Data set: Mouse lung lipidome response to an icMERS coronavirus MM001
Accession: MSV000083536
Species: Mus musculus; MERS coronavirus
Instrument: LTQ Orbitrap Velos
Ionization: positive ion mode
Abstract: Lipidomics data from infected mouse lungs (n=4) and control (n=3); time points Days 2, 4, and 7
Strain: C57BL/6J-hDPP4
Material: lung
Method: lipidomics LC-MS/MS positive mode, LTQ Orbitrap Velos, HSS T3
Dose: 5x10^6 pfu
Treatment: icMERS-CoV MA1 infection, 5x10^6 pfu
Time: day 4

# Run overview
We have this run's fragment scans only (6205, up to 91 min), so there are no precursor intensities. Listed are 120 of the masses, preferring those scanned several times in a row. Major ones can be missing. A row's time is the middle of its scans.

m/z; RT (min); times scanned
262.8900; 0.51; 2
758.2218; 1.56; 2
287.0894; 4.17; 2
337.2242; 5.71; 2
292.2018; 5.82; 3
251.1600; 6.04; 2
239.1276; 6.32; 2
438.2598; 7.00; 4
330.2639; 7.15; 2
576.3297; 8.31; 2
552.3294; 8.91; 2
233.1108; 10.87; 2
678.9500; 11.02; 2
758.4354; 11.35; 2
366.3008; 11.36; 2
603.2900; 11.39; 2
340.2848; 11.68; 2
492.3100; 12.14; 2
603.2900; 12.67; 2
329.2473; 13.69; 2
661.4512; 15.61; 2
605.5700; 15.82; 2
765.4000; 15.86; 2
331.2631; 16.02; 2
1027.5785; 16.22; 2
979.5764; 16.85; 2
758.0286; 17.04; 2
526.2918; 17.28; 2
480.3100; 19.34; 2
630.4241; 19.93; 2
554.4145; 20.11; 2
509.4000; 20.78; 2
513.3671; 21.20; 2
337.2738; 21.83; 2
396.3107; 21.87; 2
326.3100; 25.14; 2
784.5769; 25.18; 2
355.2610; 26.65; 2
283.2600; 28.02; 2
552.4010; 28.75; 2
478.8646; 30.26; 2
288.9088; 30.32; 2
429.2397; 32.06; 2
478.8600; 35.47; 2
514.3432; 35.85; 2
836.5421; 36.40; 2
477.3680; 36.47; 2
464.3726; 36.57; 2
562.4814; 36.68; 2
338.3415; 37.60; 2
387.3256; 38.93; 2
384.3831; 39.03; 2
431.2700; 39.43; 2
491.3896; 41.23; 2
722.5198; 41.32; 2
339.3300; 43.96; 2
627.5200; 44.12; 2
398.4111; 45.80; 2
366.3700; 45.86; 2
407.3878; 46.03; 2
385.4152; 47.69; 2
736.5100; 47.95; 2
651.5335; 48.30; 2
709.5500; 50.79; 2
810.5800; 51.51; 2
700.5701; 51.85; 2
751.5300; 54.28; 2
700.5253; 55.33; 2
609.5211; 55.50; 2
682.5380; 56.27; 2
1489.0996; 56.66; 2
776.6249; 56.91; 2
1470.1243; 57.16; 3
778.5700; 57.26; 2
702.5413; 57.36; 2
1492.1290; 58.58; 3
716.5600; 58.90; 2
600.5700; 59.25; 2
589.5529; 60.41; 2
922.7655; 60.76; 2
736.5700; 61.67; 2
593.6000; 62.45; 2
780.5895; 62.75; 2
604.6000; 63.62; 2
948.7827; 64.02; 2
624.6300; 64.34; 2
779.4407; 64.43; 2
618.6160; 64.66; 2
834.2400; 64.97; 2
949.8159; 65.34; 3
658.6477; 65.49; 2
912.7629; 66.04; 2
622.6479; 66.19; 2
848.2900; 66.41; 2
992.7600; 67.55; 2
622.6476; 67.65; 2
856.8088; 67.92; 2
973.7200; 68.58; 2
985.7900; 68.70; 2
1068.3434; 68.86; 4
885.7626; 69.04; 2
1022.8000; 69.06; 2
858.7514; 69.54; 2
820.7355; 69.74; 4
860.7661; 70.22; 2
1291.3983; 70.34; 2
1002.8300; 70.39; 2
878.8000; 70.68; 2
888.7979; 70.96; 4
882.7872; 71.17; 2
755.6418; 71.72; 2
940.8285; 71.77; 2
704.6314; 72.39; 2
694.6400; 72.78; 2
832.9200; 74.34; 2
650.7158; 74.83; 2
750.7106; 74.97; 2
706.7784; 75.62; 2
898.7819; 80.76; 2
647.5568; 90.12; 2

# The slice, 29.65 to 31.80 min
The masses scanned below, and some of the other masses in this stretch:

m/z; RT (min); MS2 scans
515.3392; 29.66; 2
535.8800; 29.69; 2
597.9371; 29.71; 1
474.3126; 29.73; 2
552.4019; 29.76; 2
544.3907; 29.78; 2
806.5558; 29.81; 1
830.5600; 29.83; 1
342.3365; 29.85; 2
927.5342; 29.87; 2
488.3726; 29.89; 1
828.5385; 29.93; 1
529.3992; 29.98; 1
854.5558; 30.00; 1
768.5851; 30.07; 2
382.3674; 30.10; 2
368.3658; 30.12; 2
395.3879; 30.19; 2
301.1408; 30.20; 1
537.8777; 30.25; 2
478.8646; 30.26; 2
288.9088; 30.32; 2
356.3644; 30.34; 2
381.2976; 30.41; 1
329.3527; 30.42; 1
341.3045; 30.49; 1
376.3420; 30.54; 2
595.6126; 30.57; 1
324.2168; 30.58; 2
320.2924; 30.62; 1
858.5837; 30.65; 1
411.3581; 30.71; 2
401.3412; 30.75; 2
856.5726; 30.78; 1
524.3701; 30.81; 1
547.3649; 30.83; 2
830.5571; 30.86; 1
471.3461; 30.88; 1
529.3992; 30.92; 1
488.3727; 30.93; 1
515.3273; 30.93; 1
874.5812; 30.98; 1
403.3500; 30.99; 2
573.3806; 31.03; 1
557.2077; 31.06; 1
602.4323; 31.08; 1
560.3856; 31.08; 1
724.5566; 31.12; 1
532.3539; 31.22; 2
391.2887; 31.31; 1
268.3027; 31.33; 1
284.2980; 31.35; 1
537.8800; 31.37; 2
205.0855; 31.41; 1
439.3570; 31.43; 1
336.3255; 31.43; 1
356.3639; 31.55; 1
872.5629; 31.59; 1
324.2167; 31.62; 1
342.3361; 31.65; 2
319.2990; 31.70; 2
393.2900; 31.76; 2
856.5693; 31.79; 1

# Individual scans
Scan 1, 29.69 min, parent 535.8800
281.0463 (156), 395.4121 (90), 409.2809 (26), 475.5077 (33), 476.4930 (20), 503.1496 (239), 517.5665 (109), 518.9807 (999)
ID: Likely siloxane background ion. A better scan would help confirm this. Estimated probability 0.93.

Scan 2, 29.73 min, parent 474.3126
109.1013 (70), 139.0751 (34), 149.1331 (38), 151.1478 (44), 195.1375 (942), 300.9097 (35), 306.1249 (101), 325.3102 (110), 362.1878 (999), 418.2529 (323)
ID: Precursor loses C4H8 to 418.2529. Small ions: 109.1013 C8H13+. Tentative formulas, best first: C28H45NO3P+ 0.09.

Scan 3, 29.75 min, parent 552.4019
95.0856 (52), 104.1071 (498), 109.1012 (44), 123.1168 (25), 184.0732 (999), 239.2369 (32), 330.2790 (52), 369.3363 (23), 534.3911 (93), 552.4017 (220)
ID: [M+H]+ of LPC 20:0, C28H58NO7P (rule-based lipid annotation). The spectrum gives chain length, not branching or attachment site.
Annotated peaks: 95.0856: C7H11+ | 104.1071: C5H14NO+ | 109.1012: C8H13+ | 184.0732: C5H15NO4P+ | 534.3911: C28H57NO6P+ (H2O lost) | 552.4017: C28H59NO7P+ (precursor)

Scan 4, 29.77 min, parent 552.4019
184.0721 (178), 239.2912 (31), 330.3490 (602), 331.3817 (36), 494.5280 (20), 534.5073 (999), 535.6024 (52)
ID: Ion formula C28H59NO7P+; adduct and structure open. A better scan would help confirm this.

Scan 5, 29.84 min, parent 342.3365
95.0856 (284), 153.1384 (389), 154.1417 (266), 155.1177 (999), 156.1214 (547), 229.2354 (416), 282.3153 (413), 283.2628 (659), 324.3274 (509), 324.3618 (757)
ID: Tentative composition C21H44NO2+.

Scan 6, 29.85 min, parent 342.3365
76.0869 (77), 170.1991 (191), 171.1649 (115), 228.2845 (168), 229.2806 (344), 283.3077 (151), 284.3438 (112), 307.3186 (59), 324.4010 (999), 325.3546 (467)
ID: Tentative composition C21H44NO2+. Some main peaks are unassigned, so the spectrum may be mixed.

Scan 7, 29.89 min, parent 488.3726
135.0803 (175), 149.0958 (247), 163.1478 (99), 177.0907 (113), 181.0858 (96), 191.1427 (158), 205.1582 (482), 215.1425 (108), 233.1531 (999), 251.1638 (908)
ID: Ion C30H50NO4+, likely [M+NH4]+ of C30H46O4; structure open. Estimated probability 0.97.
Annotated peaks: 135.0803: C9H11O+ | 149.0958: C10H13O+ | 163.1478: C12H19+ | 177.0907: C11H13O2+ | 181.0858: C10H13O3+ | 191.1427: C13H19O+ | 205.1582: C14H21O+ | 215.1425: C15H19O+ | 233.1531: C15H21O2+ | 251.1638: C15H23O3+

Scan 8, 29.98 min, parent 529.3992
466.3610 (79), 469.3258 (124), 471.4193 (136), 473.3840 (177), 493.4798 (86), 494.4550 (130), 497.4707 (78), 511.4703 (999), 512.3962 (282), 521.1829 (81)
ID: Tentative composition C32H53N2O4+.

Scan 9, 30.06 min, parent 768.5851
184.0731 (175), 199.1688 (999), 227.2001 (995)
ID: Tentatively CCCCCCCCCCCC(=O)OCCOCCOCCOCCOCCOCCOCCOCCOCCOC(=O)CCCCCCCCC or a related isomer (C40H78O12, [M+NH4]+). A better scan would help confirm this. Estimated probability 0.58.
Annotated peaks: 199.1688: C12H23O2+ | 227.2001: C14H27O2+

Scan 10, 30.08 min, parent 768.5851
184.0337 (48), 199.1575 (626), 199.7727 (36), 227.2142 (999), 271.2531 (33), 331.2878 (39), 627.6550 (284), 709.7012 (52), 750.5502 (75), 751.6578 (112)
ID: Tentative composition C40H82NO12+. A better scan would help confirm this. Some main peaks are unassigned, so the spectrum may be mixed.

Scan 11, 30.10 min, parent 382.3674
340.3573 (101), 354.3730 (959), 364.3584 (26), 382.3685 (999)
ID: Ion formula C24H48NO2+; adduct and structure open. Estimated probability 0.99.
Annotated peaks: 340.3573: C22H46NO+ (C2H2O lost) | 354.3730: C23H48NO+ (CO lost) | 382.3685: C24H48NO2+ (precursor)

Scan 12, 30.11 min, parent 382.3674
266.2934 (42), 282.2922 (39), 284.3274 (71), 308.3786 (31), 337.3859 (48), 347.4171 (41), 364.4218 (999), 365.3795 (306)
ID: Ion formula C24H48NO2+; adduct and structure open. A better scan would help confirm this.

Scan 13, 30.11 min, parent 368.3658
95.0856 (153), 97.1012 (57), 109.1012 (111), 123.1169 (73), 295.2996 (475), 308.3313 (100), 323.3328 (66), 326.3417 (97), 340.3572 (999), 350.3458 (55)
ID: Small ions: 123.1169 C9H15+, 109.1012 C8H13+, 97.1012 C7H13+, 95.0856 C7H11+.

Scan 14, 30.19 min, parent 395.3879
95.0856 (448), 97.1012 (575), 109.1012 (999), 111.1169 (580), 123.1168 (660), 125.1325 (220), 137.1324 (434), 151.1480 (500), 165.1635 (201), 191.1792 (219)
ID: Ion C26H51O2+, likely [M+H]+ of C26H50O2; structure open. Estimated probability 0.80.
Annotated peaks: 95.0856: C7H11+ | 97.1012: C7H13+ | 109.1012: C8H13+ | 111.1169: C8H15+ | 123.1168: C9H15+ | 125.1325: C9H17+ | 137.1324: C10H17+ | 151.1480: C11H19+ | 165.1635: C12H21+ | 191.1792: C14H23+

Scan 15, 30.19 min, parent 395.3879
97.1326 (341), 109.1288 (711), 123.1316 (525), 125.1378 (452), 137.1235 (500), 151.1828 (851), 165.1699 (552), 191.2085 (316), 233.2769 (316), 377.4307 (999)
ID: Ion formula C26H51O2+; adduct and structure open. A better scan would help confirm this. Some main peaks are unassigned, so the spectrum may be mixed.

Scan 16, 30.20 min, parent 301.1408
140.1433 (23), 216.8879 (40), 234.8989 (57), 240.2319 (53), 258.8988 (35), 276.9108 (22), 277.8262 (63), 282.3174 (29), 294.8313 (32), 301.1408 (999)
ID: Small ions: 140.1433 C9H18N+.

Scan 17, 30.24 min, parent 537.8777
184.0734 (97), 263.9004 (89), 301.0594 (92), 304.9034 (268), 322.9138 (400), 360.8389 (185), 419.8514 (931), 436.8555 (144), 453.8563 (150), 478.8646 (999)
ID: Likely inorganic or metal-containing ion. Estimated probability 0.80.

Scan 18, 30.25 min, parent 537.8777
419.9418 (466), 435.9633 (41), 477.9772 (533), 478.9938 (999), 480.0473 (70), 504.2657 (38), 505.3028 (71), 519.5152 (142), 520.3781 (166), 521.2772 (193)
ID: Likely inorganic or metal-containing ion. A better scan would help confirm this. Estimated probability 0.78.

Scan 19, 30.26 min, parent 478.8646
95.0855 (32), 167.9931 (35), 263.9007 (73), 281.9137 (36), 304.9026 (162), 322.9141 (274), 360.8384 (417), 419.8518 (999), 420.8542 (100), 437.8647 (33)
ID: Likely inorganic or metal-containing ion. Estimated probability 0.80.

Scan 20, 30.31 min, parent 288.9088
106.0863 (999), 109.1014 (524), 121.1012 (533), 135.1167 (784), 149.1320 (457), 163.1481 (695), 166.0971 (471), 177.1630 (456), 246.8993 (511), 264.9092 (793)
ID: Precursor loses C2H2O to 246.8993.

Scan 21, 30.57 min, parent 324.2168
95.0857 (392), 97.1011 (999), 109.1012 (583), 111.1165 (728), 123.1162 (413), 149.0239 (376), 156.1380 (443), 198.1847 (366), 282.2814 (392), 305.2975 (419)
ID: Tentative composition C18H30NO4+. Estimated probability 0.83.
Annotated peaks: 95.0857: C7H11+ | 97.1011: C7H13+ | 109.1012: C8H13+ | 111.1165: C8H15+ | 123.1162: C9H15+ | 149.0239: C8H5O3+ | 156.1380: C9H18NO+ | 198.1847: C12H24NO+

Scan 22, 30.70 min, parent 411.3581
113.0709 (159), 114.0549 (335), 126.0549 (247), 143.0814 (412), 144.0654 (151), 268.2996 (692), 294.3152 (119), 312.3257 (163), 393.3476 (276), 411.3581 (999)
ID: Tentative composition C24H47N2O3+. Estimated probability 0.53.
Annotated peaks: 113.0709: C5H9N2O+ | 114.0549: C5H8NO2+ | 126.0549: C6H8NO2+ | 143.0814: C6H11N2O2+ | 144.0654: C6H10NO3+ | 268.2996: C18H38N+ | 294.3152: C20H40N+ | 312.3257: C20H42NO+ (C4H5NO2 lost) | 393.3476: C24H45N2O2+ (H2O lost) | 411.3581: C24H47N2O3+ (precursor)

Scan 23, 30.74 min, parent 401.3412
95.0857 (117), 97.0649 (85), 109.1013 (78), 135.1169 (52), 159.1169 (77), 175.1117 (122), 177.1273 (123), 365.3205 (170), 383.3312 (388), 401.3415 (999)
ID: Ion C27H45O2+, likely [M+H]+ of C27H44O2; structure open. Estimated probability 0.99. Likely class: Steroids and steroid derivatives.
Annotated peaks: 95.0857: C7H11+ | 97.0649: C6H9O+ | 109.1013: C8H13+ | 135.1169: C10H15+ | 159.1169: C12H15+ | 175.1117: C12H15O+ | 177.1273: C12H17O+ | 365.3205: C27H41+ (2 H2O lost) | 383.3312: C27H43O+ (H2O lost) | 401.3415: C27H45O2+ (precursor)

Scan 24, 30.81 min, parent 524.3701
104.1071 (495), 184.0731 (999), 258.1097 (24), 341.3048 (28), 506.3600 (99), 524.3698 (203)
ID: Fragments are those of a lysophosphatidylcholine. Mass fits LPC 18:0, C26H54NO7P, as [M+H]+.
Annotated peaks: 104.1071: C5H14NO+ | 184.0731: C5H15NO4P+ | 506.3600: C26H53NO6P+ (H2O lost) | 524.3698: C26H55NO7P+ (precursor)

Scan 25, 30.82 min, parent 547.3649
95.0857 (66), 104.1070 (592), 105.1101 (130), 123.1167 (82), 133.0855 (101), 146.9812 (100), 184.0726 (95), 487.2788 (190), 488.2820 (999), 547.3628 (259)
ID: Small ions: 123.1167 C9H15+, 104.1070 C5H14NO+, 95.0857 C7H11+.

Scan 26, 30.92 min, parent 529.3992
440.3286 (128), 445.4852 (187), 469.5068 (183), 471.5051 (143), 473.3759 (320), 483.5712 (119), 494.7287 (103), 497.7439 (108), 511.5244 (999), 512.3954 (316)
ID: Ion formula C32H53N2O4+; adduct and structure open. This ion alone may not settle the call.

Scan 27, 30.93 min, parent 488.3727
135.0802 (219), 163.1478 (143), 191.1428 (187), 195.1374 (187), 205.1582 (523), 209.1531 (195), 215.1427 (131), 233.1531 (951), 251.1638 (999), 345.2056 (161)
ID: Ion C30H50NO4+, likely [M+NH4]+ of C30H46O4; structure open. Estimated probability 0.98.
Annotated peaks: 135.0802: C9H11O+ | 163.1478: C12H19+ | 191.1428: C13H19O+ | 195.1374: C12H19O2+ | 205.1582: C14H21O+ | 209.1531: C13H21O2+ | 215.1427: C15H19O+ | 233.1531: C15H21O2+ | 251.1638: C15H23O3+ | 345.2056: C21H29O4+

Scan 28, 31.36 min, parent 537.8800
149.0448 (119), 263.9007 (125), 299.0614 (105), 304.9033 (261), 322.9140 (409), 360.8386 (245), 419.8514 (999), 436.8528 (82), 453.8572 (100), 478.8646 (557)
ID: Likely inorganic or metal-containing ion. Estimated probability 0.80.

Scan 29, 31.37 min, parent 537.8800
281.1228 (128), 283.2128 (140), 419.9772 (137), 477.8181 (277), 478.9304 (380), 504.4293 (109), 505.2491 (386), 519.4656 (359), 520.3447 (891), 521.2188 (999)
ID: Likely inorganic or metal-containing ion. A better scan would help confirm this. Estimated probability 0.78.

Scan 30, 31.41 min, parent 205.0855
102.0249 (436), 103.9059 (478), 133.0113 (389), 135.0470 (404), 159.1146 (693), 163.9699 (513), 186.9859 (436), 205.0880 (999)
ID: Tentative composition C12H13O3+. A better scan would help confirm this.

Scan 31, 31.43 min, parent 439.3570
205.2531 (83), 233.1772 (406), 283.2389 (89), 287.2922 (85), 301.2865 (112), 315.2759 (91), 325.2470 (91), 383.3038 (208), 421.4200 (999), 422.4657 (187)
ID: Tentative composition C30H47O2+.

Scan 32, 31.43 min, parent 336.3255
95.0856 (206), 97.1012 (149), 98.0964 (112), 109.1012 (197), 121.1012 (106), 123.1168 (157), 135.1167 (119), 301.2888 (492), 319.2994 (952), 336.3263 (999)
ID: A weak lead: FA 22:2 amide, C22H41NO, [M+H]+. Estimated probability 0.81.
Annotated peaks: 95.0856: C7H11+ | 97.1012: C7H13+ | 98.0964: C6H12N+ | 109.1012: C8H13+ | 121.1012: C9H13+ | 123.1168: C9H15+ | 135.1167: C10H15+ | 301.2888: C22H37+ (H2O + NH3 lost) | 319.2994: C22H39O+ (NH3 lost) | 336.3263: C22H42NO+ (precursor)

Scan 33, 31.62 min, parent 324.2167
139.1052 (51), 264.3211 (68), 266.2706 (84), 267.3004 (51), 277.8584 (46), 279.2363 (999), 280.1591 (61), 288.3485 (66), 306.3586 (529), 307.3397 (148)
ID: Tentative composition C18H30NO4+.

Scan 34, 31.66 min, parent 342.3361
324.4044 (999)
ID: Tentative composition C21H44NO2+.

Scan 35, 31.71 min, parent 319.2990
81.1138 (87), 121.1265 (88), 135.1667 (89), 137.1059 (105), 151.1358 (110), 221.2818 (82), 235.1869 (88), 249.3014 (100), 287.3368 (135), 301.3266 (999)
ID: Ion formula C22H39O+; adduct and structure open. A better scan would help confirm this. Some main peaks are unassigned, so the spectrum may be mixed.

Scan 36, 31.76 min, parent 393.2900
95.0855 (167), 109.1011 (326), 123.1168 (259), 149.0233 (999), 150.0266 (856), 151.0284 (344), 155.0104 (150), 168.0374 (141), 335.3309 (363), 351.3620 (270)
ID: Small ions: 123.1168 C9H15+, 109.1011 C8H13+, 95.0855 C7H11+.

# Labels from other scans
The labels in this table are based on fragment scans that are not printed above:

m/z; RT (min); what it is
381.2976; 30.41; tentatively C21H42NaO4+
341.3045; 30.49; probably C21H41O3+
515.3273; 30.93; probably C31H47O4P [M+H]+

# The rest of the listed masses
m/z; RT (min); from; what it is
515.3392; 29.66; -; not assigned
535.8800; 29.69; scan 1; probably a siloxane background ion
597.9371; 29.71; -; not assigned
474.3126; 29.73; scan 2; not assigned
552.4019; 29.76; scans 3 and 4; LPC 20:0, C28H58NO7P [M+H]+
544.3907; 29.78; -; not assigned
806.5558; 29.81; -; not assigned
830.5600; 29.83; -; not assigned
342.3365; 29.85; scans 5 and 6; tentatively C21H44NO2+
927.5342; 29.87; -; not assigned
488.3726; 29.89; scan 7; probably C30H46O4 [M+NH4]+
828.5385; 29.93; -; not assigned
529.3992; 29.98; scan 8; tentatively C32H53N2O4+
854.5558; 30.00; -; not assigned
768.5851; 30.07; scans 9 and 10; tentatively CCCCCCCCCCCC(=O)OCCOCCOCCOCCOCCOCCOCCOCCOCCOC(=O)CCCCCCCCC or an isomer, C40H78O12 [M+NH4]+, usually a lab contaminant
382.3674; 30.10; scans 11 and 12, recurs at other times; C24H48NO2+ (perhaps background, or a peak's tail)
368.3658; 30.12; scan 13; not assigned
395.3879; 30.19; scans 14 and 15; probably C26H50O2 [M+H]+
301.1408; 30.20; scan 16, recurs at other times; not assigned (perhaps background, or a peak's tail)
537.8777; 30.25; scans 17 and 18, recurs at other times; probably an inorganic or metal-containing ion (perhaps background, or a peak's tail)
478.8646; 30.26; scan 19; probably an inorganic or metal-containing ion
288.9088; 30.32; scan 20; not assigned
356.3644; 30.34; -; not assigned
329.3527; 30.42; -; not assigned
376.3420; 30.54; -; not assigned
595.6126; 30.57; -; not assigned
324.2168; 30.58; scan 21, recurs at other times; tentatively C18H30NO4+ (perhaps background, or a peak's tail)
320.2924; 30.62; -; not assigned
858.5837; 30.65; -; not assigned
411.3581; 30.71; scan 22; tentatively C24H47N2O3+
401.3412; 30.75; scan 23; probably C27H44O2 [M+H]+
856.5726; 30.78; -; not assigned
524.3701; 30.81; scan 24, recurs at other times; LPC 18:0, C26H54NO7P [M+H]+ (perhaps background, or a peak's tail)
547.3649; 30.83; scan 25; not assigned
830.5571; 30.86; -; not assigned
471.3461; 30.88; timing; probably [M+H]+ of the molecule that gives 488.3727 (C30H46O4)
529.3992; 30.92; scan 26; probably C32H53N2O4+
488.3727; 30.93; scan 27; probably C30H46O4 [M+NH4]+
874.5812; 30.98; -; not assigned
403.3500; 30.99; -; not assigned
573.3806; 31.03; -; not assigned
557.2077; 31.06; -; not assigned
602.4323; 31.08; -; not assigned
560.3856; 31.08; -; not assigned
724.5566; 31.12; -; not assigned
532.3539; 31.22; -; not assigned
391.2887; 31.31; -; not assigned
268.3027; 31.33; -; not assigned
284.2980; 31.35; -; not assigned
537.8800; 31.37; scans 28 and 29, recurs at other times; probably an inorganic or metal-containing ion (perhaps background, or a peak's tail)
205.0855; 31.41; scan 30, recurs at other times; tentatively C12H13O3+ (perhaps background, or a peak's tail)
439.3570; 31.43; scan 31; tentatively C30H47O2+
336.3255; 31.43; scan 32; tentatively FA 22:2 amide, C22H41NO [M+H]+, usually a lab contaminant
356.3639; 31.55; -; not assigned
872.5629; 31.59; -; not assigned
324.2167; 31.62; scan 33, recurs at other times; tentatively C18H30NO4+ (perhaps background, or a peak's tail)
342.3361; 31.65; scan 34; tentatively C21H44NO2+
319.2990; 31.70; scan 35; probably C22H39O+ (the spectrum may be mixed)
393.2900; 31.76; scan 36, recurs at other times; not assigned (perhaps background, or a peak's tail)
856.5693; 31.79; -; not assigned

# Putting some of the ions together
- At 30.93 min, 2 masses probably come from one molecule, C30H46O4: 488.3727 [M+NH4]+ and 471.3461 [M+H]+.